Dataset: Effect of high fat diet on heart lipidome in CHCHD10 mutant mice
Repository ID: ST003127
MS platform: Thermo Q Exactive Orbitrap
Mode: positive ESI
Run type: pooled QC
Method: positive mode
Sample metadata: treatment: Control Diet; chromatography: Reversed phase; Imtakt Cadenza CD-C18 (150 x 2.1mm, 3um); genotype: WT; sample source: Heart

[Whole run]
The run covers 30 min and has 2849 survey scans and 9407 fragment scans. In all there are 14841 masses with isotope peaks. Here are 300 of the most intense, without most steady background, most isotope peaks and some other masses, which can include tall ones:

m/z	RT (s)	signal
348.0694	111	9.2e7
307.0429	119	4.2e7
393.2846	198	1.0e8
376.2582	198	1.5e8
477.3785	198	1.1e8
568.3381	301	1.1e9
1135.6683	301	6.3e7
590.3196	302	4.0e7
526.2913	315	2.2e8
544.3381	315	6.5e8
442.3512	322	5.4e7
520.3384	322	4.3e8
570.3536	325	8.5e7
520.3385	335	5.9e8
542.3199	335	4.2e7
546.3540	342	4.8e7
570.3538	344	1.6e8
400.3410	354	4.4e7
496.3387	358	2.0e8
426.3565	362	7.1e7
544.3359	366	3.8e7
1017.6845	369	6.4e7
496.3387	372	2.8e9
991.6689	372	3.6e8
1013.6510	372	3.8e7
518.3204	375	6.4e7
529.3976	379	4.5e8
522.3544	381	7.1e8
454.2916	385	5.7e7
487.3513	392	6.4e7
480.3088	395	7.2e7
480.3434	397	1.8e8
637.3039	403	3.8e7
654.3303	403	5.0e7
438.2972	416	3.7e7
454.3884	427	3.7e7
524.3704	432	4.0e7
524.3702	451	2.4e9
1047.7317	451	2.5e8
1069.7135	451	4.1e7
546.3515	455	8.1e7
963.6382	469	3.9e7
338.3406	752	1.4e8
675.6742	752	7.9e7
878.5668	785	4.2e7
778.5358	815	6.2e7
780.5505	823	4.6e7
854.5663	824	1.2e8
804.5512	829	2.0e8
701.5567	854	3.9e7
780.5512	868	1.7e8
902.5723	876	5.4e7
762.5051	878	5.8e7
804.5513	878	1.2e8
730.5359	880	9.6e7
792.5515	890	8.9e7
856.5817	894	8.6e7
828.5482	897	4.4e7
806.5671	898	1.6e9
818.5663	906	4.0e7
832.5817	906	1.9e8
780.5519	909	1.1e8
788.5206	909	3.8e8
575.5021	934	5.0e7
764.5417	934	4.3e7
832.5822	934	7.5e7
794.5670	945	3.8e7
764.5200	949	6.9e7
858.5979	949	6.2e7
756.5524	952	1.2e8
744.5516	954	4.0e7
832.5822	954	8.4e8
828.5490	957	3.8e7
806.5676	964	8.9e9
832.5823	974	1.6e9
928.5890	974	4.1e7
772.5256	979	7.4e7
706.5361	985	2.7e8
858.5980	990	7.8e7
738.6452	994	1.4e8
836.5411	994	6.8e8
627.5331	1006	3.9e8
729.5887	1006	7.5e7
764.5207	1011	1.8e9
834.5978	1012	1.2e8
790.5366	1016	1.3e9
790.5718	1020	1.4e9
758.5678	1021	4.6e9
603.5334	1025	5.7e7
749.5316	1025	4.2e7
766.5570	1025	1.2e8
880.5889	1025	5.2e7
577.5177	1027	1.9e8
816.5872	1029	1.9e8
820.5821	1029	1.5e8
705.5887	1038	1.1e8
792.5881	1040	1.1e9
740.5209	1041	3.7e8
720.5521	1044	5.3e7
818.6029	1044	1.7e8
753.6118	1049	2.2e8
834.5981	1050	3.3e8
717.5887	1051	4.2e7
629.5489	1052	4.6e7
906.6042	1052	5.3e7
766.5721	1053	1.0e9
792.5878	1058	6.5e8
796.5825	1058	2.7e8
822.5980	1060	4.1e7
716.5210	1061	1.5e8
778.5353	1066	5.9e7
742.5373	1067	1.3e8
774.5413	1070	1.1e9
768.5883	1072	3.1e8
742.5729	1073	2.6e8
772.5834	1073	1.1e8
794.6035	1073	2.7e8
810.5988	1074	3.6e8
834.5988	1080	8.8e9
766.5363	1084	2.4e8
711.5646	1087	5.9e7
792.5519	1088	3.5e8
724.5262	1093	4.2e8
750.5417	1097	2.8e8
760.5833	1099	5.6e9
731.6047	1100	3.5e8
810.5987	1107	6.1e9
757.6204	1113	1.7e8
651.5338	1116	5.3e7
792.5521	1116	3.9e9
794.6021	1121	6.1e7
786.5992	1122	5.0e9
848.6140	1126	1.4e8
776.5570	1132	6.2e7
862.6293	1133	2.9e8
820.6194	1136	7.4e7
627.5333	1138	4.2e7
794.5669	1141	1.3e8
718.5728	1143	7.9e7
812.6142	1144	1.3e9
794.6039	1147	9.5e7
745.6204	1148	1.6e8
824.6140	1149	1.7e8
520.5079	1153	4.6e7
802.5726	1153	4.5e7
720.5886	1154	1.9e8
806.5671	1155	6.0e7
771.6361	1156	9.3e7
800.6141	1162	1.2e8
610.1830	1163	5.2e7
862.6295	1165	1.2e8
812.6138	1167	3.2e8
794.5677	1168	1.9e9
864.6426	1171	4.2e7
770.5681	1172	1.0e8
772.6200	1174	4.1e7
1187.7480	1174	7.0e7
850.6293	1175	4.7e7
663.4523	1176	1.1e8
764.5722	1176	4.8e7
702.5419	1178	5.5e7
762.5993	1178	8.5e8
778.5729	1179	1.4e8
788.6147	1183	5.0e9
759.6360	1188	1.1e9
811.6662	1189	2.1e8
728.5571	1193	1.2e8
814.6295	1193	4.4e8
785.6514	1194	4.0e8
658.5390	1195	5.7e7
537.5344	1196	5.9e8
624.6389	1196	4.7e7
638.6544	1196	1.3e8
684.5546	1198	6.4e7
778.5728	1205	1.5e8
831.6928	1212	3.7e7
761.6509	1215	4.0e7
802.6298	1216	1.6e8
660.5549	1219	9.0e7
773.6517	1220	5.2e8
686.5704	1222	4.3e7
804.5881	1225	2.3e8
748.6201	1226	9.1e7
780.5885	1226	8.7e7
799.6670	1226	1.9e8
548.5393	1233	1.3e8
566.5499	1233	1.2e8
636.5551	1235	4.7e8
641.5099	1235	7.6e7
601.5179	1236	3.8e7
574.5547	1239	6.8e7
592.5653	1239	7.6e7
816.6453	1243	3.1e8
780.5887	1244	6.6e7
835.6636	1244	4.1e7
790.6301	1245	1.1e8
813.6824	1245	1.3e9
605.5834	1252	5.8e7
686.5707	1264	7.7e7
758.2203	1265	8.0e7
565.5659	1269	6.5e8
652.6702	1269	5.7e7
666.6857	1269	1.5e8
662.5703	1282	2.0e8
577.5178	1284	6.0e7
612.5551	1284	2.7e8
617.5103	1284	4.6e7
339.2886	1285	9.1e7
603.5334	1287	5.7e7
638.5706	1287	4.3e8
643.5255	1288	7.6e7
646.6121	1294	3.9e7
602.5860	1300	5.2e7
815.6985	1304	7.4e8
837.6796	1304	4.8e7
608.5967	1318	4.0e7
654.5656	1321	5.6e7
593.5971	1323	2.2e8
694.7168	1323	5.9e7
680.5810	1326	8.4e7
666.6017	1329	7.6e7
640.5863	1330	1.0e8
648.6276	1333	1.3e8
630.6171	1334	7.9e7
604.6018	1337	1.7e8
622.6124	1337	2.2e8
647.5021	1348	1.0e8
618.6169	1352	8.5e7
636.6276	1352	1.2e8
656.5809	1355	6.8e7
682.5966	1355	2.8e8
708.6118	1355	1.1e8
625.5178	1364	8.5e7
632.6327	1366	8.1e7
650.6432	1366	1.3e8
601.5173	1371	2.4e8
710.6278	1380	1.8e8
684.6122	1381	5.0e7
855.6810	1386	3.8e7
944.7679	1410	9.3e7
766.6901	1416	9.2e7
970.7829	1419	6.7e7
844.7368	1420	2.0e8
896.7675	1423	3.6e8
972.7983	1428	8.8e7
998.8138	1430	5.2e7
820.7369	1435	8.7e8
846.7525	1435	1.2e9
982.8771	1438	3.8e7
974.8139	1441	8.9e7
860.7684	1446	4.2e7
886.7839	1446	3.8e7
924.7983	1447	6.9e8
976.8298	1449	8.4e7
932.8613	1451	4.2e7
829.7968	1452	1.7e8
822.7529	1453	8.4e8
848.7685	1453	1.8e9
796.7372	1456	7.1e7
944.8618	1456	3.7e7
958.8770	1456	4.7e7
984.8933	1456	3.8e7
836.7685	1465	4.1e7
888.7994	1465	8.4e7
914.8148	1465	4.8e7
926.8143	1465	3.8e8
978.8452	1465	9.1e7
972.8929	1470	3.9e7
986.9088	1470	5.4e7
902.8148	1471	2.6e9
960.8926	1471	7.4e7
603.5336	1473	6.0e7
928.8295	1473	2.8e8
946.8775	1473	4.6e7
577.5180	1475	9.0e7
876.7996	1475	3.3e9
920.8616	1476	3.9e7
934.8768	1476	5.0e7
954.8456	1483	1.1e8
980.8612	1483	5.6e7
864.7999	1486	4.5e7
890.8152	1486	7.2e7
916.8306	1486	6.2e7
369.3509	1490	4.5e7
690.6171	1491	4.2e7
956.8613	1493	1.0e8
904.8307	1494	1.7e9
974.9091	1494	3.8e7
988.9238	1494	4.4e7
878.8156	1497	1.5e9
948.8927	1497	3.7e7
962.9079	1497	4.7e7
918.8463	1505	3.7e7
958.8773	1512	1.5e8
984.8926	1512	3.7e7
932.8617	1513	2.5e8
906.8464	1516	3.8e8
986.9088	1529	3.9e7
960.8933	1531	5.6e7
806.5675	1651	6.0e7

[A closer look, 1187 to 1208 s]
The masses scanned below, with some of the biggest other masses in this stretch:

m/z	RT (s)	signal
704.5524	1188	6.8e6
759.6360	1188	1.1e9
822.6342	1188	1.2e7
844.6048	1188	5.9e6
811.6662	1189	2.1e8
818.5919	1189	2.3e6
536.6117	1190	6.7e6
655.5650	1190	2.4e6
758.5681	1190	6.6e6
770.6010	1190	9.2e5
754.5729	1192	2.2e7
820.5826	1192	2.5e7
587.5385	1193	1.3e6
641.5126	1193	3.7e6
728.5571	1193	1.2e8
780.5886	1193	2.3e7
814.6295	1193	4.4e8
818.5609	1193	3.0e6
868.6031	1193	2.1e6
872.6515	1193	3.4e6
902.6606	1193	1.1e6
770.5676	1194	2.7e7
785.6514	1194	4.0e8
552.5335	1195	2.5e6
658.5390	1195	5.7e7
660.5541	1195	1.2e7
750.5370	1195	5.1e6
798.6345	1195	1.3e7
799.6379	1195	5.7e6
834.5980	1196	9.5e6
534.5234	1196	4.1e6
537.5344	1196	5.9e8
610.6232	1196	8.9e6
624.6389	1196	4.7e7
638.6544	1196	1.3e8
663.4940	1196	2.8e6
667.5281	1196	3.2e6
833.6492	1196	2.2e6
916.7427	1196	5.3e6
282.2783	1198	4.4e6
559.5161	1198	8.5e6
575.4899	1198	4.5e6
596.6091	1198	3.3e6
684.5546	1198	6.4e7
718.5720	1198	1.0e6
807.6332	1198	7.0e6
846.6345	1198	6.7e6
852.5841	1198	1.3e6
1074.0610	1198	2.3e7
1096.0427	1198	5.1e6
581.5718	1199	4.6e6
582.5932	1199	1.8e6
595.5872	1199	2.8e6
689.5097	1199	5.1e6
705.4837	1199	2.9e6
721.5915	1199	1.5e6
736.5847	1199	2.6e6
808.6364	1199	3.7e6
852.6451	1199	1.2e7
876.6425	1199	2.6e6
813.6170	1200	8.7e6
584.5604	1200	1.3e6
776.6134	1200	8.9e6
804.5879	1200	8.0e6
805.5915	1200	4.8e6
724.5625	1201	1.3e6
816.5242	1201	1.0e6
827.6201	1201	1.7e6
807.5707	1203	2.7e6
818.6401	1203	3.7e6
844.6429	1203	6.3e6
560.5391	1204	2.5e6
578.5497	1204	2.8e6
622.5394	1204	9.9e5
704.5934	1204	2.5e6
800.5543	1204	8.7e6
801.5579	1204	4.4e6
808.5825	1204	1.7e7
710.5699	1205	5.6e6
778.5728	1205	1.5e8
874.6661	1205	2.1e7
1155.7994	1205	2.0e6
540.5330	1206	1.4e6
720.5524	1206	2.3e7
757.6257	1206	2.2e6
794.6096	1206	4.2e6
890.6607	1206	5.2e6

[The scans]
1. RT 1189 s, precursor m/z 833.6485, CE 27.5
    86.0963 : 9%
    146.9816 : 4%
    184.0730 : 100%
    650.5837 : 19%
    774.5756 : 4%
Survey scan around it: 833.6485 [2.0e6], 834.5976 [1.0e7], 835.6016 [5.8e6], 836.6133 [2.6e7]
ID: Tentative composition C47H91N2NaO6P+.
Fragment ions:
774.5756 = C44H82NNaO6P+
146.9816 = C2H5NaO4P+
86.0963 = C5H12N+

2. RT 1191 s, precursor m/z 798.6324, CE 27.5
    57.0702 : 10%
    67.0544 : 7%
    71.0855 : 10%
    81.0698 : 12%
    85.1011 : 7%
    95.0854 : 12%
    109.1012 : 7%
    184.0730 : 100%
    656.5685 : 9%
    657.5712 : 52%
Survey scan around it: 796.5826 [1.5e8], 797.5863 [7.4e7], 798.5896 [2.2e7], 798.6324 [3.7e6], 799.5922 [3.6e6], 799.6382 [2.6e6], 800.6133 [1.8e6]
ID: Likely formula C46H88NO7P ([M+H]+, ion C46H89NO7P+). This scan alone may not settle the call. The spectrum may be mixed.
Fragment ions:
109.1012 = C8H13+
95.0854 = C7H11+
85.1011 = C6H13+
81.0698 = C6H9+
71.0855 = C5H11+
67.0544 = C5H7+
57.0702 = C4H9+

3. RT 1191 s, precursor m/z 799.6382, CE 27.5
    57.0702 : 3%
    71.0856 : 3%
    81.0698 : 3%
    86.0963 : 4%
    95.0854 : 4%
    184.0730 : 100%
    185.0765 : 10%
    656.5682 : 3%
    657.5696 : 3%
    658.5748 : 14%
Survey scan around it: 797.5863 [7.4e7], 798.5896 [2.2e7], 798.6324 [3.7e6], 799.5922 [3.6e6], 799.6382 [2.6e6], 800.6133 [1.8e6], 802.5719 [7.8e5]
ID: [M+H]+ of PC O-38:3, C46H88NO7P. The selected precursor is its M+1 isotope peak. The spectrum may be mixed.

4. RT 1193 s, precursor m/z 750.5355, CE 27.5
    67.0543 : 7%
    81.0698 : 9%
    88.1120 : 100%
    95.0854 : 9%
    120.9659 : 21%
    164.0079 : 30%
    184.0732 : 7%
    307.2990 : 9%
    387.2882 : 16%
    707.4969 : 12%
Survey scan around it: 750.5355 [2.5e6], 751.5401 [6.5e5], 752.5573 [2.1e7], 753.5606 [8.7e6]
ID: Tentative composition C41H78NNaO7P+. Likely class: Glycerophospholipids.
Fragment ions:
707.4969 = C39H73NaO7P+
387.2882 = C25H39O3+
307.2990 = C21H39O+
164.0079 = C2H8NNaO4P+
95.0854 = C7H11+
88.1120 = C5H14N+
81.0698 = C6H9+
67.0543 = C5H7+

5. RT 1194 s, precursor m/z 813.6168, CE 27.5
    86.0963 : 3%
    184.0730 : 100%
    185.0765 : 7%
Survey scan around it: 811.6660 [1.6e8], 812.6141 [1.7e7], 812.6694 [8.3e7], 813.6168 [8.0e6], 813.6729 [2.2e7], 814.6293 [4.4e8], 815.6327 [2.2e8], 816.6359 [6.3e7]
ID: [M+H]+ of PC 38:3, C46H86NO8P. The selected precursor is its M+1 isotope peak. The spectrum may be mixed.

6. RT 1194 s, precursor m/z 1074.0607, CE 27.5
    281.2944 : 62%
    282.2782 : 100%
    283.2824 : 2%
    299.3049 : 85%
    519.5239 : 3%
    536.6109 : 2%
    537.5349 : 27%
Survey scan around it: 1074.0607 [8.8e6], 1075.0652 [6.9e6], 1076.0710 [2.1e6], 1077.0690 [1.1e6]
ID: Tentative composition C68H137N4O4+.
Fragment ions:
299.3049 = C18H39N2O+
282.2782 = C18H36NO+
281.2944 = C18H37N2+

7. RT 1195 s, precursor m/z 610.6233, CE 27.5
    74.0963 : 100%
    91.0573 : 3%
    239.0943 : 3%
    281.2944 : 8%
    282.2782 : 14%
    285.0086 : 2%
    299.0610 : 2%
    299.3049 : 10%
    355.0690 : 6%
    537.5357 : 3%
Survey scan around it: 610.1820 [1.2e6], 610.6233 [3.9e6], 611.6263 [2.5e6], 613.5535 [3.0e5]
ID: Tentative formulas, best first: C38H80N3O2+, score 0.89. The first would be C38H79N3O2 as [M+H]+. If C38H80N3O2+: peaks explained: 299.3049 C18H39N2O+, 282.2782 C18H36NO+, 281.2944 C18H37N2+, 74.0963 C4H12N+. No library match.

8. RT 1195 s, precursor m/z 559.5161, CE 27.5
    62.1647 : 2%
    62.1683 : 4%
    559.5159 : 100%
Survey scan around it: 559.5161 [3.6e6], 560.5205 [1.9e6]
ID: Composition C34H68N2NaO2+; not identified further. Another ion of the same compound would help confirm this.

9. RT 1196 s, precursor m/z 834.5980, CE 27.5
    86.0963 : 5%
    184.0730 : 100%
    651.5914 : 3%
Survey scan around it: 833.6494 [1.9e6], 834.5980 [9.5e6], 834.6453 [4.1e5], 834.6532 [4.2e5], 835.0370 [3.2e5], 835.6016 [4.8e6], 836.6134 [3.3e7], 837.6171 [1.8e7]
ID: Composition C46H86NNaO8P+; not identified further. Likely class: Glycerophospholipids. Another ion of the same compound would help confirm this.
Fragment ions:
86.0963 = C5H12N+

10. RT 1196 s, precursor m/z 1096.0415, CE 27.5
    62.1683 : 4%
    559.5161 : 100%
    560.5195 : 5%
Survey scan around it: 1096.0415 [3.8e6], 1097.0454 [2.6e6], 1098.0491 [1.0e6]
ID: Comes out with scan 8, and together they fit one molecule, C34H68N2O2, as [M+Na]+ there and [2M+Na]+ here. That would make the ion C68H136N4NaO4+.

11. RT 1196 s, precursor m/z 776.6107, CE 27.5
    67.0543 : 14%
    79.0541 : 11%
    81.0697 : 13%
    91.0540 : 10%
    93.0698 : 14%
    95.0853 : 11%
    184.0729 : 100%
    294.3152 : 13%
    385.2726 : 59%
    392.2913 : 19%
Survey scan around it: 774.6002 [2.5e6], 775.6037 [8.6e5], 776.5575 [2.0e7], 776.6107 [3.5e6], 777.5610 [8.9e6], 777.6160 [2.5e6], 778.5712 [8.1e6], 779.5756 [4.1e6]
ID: Tentative composition C43H87NO8P+. The spectrum may be mixed.
Fragment ions:
392.2913 = C20H43NO4P+
385.2726 = C25H37O3+
294.3152 = C20H40N+
95.0853 = C7H11+
93.0698 = C7H9+
91.0540 = C7H7+
81.0697 = C6H9+
79.0541 = C6H7+
67.0543 = C5H7+

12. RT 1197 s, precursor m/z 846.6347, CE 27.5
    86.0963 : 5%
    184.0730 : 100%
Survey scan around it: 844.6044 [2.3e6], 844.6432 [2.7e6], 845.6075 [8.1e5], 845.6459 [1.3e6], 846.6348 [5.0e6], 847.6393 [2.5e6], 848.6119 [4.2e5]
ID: Likely formula C50H88NO7P ([M+H]+, ion C50H89NO7P+). Likely class: Glycerophospholipids.
Fragment ions:
86.0963 = C5H12N+

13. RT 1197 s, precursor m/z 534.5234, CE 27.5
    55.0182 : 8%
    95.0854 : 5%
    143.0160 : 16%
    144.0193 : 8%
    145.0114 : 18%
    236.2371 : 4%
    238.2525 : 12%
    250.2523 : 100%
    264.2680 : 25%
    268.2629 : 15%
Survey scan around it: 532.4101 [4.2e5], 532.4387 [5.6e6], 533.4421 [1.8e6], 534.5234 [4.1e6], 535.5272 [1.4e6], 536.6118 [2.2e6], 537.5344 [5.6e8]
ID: A weak lead: Cer 35:1;O2, C35H69NO3, [M+H-H2O]+. Another ion of the same compound would help confirm this.
Fragment ions:
268.2629 = C17H34NO+
264.2680 = C18H34N+
250.2523 = C17H32N+
238.2525 = C16H32N+
236.2371 = C16H30N+
95.0854 = C7H11+
55.0182 = C3H3O+

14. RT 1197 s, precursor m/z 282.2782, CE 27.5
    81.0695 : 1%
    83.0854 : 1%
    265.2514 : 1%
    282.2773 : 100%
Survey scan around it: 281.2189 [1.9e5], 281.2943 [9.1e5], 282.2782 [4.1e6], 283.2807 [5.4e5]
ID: Elutes with scan 6, whose fragments include this mass, so it may be a piece formed before the scan. From this scan alone: Composition C18H36NO+; not identified further. May be an in-source fragment.
Fragment ions:
282.2773 = C18H36NO+ (precursor)
265.2514 = C18H33O+
83.0854 = C6H11+
81.0695 = C6H9+

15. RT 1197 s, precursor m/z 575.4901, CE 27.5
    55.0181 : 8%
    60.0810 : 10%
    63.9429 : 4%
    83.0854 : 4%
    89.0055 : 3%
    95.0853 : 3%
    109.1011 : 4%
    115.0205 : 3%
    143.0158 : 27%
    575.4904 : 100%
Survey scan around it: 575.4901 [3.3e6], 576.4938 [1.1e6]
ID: Comes out with scan 8, and the two masses fit one molecule, C34H68N2O2, as [M+Na]+ there and [M+K]+ here. That would make the ion C34H68KN2O2+.

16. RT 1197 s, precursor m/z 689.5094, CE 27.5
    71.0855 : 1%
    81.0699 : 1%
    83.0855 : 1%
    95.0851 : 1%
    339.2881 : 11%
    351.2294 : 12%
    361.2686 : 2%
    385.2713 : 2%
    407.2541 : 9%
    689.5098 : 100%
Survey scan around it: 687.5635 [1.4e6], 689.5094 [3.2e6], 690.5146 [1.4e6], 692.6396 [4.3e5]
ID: Tentative composition C43H70NaO5+.
Fragment ions:
689.5098 = C43H70NaO5+ (precursor)
407.2541 = C25H36NaO3+
385.2713 = C23H38NaO3+
351.2294 = C22H32NaO2+
339.2881 = C21H39O3+
95.0851 = C7H11+
83.0855 = C6H11+
81.0699 = C6H9+
71.0855 = C5H11+

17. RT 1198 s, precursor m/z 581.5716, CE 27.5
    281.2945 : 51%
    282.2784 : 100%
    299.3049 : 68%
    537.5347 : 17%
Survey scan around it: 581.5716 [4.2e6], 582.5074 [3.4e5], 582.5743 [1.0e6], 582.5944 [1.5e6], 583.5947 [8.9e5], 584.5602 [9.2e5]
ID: Tentative formulas, best first: C35H73N4O2+, score 0.79. The first would be C35H72N4O2 as [M+H]+. If C35H73N4O2+: fragment formulas: 537.5347 C34H69N2O2+, 299.3049 C18H39N2O+, 282.2784 C18H36NO+, 281.2945 C18H37N2+. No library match.

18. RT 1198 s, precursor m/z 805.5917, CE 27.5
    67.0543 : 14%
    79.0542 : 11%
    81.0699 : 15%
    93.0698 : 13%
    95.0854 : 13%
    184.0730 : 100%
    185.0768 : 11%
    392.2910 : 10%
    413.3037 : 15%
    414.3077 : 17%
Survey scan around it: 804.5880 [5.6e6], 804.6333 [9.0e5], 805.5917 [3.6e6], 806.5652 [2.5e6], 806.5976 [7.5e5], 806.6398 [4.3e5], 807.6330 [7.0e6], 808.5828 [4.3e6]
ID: Probably PE O-42:7, C47H82NO7P, as [M+H]+. The selected precursor is its M+1 isotope peak.

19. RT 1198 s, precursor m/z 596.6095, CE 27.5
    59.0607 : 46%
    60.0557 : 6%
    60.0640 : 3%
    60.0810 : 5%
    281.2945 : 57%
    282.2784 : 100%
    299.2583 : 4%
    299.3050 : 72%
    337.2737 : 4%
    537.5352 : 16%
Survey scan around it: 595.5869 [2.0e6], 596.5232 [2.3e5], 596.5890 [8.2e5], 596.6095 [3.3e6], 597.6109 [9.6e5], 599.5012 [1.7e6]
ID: Mass differences fit C3H9N to 537.5352. Low-mass fragments fit 60.0810 C3H10N+, 59.0607 C2H7N2+. Formula: undetermined. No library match.

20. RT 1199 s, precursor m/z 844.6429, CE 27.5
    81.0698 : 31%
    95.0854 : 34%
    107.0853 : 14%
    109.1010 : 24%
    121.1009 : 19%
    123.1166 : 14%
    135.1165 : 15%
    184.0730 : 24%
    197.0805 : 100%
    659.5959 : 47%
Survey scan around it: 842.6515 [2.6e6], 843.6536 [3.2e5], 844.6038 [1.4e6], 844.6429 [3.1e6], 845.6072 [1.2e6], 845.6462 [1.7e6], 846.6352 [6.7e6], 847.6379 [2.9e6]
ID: Low-mass fragments fit 135.1165 C10H15+, 123.1166 C9H15+, 121.1009 C9H13+, 109.1010 C8H13+, 107.0853 C8H11+, 95.0854 C7H11+, 81.0698 C6H9+. Formula: undetermined. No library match.

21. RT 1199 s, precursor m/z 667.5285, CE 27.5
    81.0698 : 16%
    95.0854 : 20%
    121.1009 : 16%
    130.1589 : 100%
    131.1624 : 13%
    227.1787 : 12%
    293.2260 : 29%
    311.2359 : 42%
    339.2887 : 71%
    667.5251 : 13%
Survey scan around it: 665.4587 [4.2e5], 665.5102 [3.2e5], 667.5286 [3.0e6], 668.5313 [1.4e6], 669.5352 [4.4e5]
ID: Low-mass fragments fit 130.1589 C8H20N+, 121.1009 C9H13+, 95.0854 C7H11+, 81.0698 C6H9+. Formula: undetermined. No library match.

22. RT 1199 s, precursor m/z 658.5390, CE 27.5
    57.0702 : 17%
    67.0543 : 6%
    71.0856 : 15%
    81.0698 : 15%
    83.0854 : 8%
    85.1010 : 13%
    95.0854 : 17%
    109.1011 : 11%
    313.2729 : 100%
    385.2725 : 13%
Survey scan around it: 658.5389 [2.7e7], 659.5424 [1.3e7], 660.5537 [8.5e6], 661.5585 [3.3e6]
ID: Likely formula C41H68O5 ([M+NH4]+, ion C41H72NO5+). Likely class: Glycerolipids.
Fragment ions:
385.2725 = C25H37O3+
313.2729 = C19H37O3+
109.1011 = C8H13+
95.0854 = C7H11+
85.1010 = C6H13+
83.0854 = C6H11+
81.0698 = C6H9+
71.0856 = C5H11+
67.0543 = C5H7+
57.0702 = C4H9+

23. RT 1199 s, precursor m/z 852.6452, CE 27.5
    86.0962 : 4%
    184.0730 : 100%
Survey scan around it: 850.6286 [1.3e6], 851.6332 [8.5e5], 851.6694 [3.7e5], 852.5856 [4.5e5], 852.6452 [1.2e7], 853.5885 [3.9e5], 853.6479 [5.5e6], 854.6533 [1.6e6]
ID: Tentative composition C49H91NO8P+.
Fragment ions:
86.0962 = C5H12N+

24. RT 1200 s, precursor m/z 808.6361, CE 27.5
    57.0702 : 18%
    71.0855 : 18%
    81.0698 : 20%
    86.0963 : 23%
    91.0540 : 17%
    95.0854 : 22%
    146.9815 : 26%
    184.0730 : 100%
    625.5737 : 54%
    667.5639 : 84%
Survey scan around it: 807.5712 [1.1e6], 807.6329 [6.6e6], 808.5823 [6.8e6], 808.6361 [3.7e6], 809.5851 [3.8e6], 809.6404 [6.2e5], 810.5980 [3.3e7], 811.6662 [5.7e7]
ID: Composition C45H89N2NaO6P+; not identified further. The selected precursor is its M+1 isotope peak. The spectrum may be mixed.

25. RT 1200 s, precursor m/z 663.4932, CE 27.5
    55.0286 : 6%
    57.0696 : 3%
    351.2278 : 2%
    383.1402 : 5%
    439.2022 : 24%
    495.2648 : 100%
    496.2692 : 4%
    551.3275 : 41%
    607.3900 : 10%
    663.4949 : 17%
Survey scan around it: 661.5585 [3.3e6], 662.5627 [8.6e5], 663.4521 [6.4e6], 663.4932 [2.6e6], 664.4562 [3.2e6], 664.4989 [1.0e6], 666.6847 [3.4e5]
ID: Appears at about the same time as scan 22, and together they fit one molecule, C41H68O5, as [M+NH4]+ there and [M+Na]+ here. The ion is then C41H68NaO5+.

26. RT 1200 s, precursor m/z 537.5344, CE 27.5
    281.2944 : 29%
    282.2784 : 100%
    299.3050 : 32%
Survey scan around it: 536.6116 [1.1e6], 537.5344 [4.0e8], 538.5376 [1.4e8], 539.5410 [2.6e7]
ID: Comes out with scan 8, and together they fit one molecule, C34H68N2O2, as [M+Na]+ there and [M+H]+ here. [M+H]+ of C34H68N2O2; probably N-[2-(hexadecanoylamino)ethyl]hexadecanamide, CCCCCCCCCCCCCCCC(=O)NCCNC(=O)CCCCCCCCCCCCCCC or a near isomer.
Fragment ions:
299.3050 = C18H39N2O+
282.2784 = C18H36NO+
281.2944 = C18H37N2+

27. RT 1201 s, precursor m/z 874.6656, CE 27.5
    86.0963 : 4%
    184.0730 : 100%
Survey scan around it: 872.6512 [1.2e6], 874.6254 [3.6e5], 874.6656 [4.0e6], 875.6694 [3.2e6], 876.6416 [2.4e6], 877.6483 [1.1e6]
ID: Likely formula C52H92NO7P ([M+H]+, ion C52H93NO7P+). Likely class: Glycerophospholipids.
Fragment ions:
86.0963 = C5H12N+

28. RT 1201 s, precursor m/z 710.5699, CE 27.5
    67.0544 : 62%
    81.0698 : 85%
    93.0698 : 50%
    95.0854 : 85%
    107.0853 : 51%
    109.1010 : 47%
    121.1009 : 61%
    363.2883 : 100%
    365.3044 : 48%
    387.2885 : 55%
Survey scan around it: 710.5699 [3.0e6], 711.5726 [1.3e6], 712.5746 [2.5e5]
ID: Likely formula C45H72O5 ([M+NH4]+, ion C45H76NO5+). Likely class: Glycerolipids.
Fragment ions:
387.2885 = C25H39O3+
365.3044 = C23H41O3+
363.2883 = C23H39O3+
121.1009 = C9H13+
109.1010 = C8H13+
107.0853 = C8H11+
95.0854 = C7H11+
93.0698 = C7H9+
81.0698 = C6H9+
67.0544 = C5H7+

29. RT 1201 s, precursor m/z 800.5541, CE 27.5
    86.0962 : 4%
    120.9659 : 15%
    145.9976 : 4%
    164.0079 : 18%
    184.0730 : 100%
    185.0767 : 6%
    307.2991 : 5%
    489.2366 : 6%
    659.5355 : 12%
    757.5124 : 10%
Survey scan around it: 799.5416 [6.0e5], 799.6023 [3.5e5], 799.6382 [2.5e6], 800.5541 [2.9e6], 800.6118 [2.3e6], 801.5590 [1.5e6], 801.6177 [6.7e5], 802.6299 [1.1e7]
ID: Tentative composition C45H80NNaO7P+. This scan alone may not settle the call.
Fragment ions:
757.5124 = C43H75NaO7P+
659.5355 = C43H72NaO3+
489.2366 = C25H39NaO6P+
307.2991 = C21H39O+
164.0079 = C2H8NNaO4P+
86.0962 = C5H12N+

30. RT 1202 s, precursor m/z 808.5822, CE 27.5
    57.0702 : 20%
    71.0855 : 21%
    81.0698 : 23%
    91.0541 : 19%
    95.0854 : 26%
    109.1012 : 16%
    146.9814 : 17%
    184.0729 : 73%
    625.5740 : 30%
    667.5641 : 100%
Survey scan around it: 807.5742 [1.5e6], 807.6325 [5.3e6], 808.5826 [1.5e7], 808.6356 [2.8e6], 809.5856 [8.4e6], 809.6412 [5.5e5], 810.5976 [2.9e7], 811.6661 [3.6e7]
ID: Composition C46H83NO8P+; not identified further.
Fragment ions:
667.5641 = C44H75O4+
625.5740 = C39H77O5+
109.1012 = C8H13+
95.0854 = C7H11+
91.0541 = C7H7+
81.0698 = C6H9+
71.0855 = C5H11+
57.0702 = C4H9+

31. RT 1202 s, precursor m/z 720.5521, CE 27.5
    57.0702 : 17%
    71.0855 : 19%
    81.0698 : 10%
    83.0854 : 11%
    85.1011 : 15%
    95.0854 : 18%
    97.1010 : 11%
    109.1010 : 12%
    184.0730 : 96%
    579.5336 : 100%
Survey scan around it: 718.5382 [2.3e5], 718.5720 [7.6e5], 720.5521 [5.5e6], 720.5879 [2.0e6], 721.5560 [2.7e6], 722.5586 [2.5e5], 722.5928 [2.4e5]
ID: Composition C39H79NO8P+; not identified further. Likely class: Glycerophospholipids.
Fragment ions:
579.5336 = C37H71O4+
109.1010 = C8H13+
97.1010 = C7H13+
95.0854 = C7H11+
85.1011 = C6H13+
83.0854 = C6H11+
81.0698 = C6H9+
71.0855 = C5H11+
57.0702 = C4H9+

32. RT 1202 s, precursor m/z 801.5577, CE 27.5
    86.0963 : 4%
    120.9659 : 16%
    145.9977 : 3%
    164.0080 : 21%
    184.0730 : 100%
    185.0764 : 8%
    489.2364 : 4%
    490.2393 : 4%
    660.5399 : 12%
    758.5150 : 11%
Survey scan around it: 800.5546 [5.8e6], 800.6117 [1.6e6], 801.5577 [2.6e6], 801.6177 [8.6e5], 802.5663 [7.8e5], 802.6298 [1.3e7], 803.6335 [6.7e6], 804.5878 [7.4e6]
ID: Tentative composition C45H80NNaO7P+. Likely class: Glycerophospholipids. The selected precursor is its M+1 isotope peak.

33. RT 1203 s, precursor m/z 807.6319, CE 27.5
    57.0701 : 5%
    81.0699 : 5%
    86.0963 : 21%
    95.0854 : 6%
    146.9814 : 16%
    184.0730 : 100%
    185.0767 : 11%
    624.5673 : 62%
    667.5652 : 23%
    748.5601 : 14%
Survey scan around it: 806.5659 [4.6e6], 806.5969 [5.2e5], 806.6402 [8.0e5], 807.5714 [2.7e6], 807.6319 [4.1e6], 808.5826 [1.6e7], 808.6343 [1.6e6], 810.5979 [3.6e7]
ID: Composition C45H89N2NaO6P+; not identified further. Likely class: Sphingolipids.
Fragment ions:
748.5601 = C42H80NNaO6P+
624.5673 = C40H75NNaO2+
146.9814 = C2H5NaO4P+
95.0854 = C7H11+
86.0963 = C5H12N+
81.0699 = C6H9+
57.0701 = C4H9+

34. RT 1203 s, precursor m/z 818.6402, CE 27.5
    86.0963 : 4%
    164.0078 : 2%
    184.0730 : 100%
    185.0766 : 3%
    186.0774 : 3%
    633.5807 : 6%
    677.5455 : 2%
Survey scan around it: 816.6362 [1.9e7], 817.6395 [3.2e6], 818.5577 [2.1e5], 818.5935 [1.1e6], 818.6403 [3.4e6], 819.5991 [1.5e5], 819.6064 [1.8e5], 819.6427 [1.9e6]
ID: Tentative composition C47H90NNaO6P+. Another ion of the same compound would help confirm this.

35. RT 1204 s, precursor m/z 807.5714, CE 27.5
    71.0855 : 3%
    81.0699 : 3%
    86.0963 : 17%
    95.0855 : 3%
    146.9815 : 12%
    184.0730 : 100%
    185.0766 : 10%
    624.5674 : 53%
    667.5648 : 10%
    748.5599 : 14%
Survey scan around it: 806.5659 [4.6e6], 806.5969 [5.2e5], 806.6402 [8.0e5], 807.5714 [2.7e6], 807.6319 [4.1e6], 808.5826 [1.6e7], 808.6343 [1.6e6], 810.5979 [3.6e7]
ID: [M+H]+ of PC 38:6, C46H80NO8P. The selected precursor is its M+1 isotope peak. The spectrum may be mixed.

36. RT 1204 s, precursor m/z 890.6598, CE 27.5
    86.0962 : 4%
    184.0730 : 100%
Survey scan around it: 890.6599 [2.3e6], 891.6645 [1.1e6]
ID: [M+H]+ of PC 44:6, C52H92NO8P.

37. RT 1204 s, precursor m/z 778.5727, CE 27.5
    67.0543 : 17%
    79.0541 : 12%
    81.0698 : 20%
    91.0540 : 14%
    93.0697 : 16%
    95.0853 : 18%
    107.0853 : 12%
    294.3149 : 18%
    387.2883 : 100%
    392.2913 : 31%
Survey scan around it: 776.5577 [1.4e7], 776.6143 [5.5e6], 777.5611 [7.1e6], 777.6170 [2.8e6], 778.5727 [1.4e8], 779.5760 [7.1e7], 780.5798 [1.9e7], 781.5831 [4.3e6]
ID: Composition C45H81NO7P+; not identified further. Likely class: Glycerophospholipids.
Fragment ions:
392.2913 = C20H43NO4P+
387.2883 = C25H39O3+
294.3149 = C20H40N+
107.0853 = C8H11+
95.0853 = C7H11+
93.0697 = C7H9+
91.0540 = C7H7+
81.0698 = C6H9+
79.0541 = C6H7+
67.0543 = C5H7+

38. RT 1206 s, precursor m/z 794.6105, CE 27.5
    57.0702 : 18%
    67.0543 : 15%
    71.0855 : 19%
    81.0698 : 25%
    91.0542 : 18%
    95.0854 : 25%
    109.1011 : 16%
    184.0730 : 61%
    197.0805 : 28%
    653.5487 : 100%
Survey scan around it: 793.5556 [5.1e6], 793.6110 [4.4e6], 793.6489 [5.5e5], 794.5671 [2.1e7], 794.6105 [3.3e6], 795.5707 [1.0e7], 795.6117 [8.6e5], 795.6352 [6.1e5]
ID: Low-mass fragments fit 109.1011 C8H13+, 95.0854 C7H11+, 91.0542 C7H7+, 81.0698 C6H9+, 71.0855 C5H11+, 67.0543 C5H7+, 57.0702 C4H9+. Formula: undetermined. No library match. The spectrum may be mixed.

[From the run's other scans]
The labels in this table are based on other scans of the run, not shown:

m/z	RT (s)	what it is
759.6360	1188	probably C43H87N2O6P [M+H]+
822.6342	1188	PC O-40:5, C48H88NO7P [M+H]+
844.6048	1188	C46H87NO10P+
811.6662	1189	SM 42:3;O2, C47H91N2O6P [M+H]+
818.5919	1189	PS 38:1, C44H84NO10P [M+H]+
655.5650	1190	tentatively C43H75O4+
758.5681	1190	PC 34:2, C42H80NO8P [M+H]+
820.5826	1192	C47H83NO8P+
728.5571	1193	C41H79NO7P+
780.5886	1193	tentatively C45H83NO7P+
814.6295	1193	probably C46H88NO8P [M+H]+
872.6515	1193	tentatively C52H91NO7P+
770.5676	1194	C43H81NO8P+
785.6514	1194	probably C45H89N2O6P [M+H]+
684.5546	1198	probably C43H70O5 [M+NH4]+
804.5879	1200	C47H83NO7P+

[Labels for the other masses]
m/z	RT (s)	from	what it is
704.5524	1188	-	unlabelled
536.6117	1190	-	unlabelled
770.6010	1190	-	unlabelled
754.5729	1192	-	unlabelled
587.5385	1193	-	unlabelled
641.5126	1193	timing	probably [M+H]+ of the molecule that gives 658.5390 (C41H68O5)
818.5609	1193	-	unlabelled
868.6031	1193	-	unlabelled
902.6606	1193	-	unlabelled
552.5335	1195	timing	probably [M+H]+ of the molecule that gives 534.5234 (tentatively Cer 35:1;O2)
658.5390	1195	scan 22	probably C41H68O5 [M+NH4]+
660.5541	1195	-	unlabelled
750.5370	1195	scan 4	tentatively C41H78NNaO7P+
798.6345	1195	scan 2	probably C46H88NO7P [M+H]+ (the spectrum may be mixed)
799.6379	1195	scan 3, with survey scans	probably an isotope peak of 798.6345
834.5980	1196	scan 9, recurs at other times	probably C46H86NNaO8P+ (perhaps background, or a peak's tail)
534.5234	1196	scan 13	tentatively Cer 35:1;O2, C35H69NO3 [M+H-H2O]+
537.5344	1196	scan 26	likely N-[2-(hexadecanoylamino)ethyl]hexadecanamide or an isomer, C34H68N2O2 [M+H]+, usually a lab contaminant
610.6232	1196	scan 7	unlabelled
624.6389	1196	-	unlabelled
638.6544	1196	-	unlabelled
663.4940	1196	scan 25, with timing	probably [M+Na]+ of the molecule that gives 658.5390 (C41H68O5)
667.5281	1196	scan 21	unlabelled
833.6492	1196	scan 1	tentatively C47H91N2NaO6P+
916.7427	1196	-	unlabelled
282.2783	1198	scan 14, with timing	C18H36NO+, probably an in-source fragment of the molecule that gives 537.5344 (likely N-[2-(hexadecanoylamino)ethyl]hexadecanamide or an isomer), usually a lab contaminant
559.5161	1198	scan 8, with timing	probably [M+Na]+ of the molecule that gives 537.5344 (likely N-[2-(hexadecanoylamino)ethyl]hexadecanamide or an isomer), usually a lab contaminant
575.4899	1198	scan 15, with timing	probably [M+K]+ of the molecule that gives 537.5344 (likely N-[2-(hexadecanoylamino)ethyl]hexadecanamide or an isomer), usually a lab contaminant
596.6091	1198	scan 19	unlabelled
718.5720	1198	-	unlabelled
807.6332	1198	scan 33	C45H89N2NaO6P+
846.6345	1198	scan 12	probably C50H88NO7P [M+H]+
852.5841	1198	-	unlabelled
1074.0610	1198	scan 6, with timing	probably [2M+H]+ of the molecule that gives 537.5344 (likely N-[2-(hexadecanoylamino)ethyl]hexadecanamide or an isomer), usually a lab contaminant
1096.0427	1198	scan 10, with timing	probably [2M+Na]+ of the molecule that gives 537.5344 (likely N-[2-(hexadecanoylamino)ethyl]hexadecanamide or an isomer), usually a lab contaminant
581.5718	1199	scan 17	unlabelled
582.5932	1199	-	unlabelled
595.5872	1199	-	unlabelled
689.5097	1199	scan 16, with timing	probably [M+Na]+ of the molecule that gives 684.5546 (C43H70O5)
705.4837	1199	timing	probably [M+K]+ of the molecule that gives 684.5546 (C43H70O5)
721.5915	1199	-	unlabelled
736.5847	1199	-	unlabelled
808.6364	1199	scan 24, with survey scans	probably an isotope peak of 807.6332
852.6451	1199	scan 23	tentatively C49H91NO8P+
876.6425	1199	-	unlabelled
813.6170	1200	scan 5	perhaps an isotope peak of C46H87NO8P+
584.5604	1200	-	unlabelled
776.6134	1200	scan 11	tentatively C43H87NO8P+ (the spectrum may be mixed)
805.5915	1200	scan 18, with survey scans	probably an isotope peak of 804.5879
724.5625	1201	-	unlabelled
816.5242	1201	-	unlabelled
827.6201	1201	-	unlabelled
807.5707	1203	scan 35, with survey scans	probably an isotope peak of 806.5665
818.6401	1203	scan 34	tentatively C47H90NNaO6P+
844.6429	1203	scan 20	unlabelled
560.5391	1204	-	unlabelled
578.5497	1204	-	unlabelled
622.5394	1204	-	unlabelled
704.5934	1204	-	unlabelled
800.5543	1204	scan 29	tentatively C45H80NNaO7P+
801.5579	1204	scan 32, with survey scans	probably an isotope peak of 800.5543
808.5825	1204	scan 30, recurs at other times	C46H83NO8P+ (perhaps background, or a peak's tail)
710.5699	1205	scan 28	probably C45H72O5 [M+NH4]+
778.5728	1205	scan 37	C45H81NO7P+
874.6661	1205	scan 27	probably C52H92NO7P [M+H]+
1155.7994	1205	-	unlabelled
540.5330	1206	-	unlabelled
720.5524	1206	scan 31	C39H79NO8P+
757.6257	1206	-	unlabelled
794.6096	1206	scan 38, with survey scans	probably an isotope peak of 793.6121
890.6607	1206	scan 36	PC 44:6, C52H92NO8P [M+H]+

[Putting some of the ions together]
- At 1195 s, 3 masses probably come from one molecule, C41H68O5: 658.5390 [M+NH4]+, 641.5126 [M+H]+ and 663.4940 [M+Na]+.
- At 1196 s, 6 masses probably come from one molecule, likely N-[2-(hexadecanoylamino)ethyl]hexadecanamide or an isomer (C34H68N2O2), usually a lab contaminant: 537.5344 [M+H]+, 559.5161 [M+Na]+, 575.4899 [M+K]+, 1074.0610 [2M+H]+, 1096.0427 [2M+Na]+ and 282.2783 fragment.
- At 1196 s, 2 masses probably come from one molecule, tentatively Cer 35:1;O2 (C35H69NO3): 534.5234 [M+H-H2O]+ and 552.5335 [M+H]+.
- At 1198 s, 3 masses probably come from one molecule, C43H70O5: 684.5546 [M+NH4]+, 689.5097 [M+Na]+ and 705.4837 [M+K]+.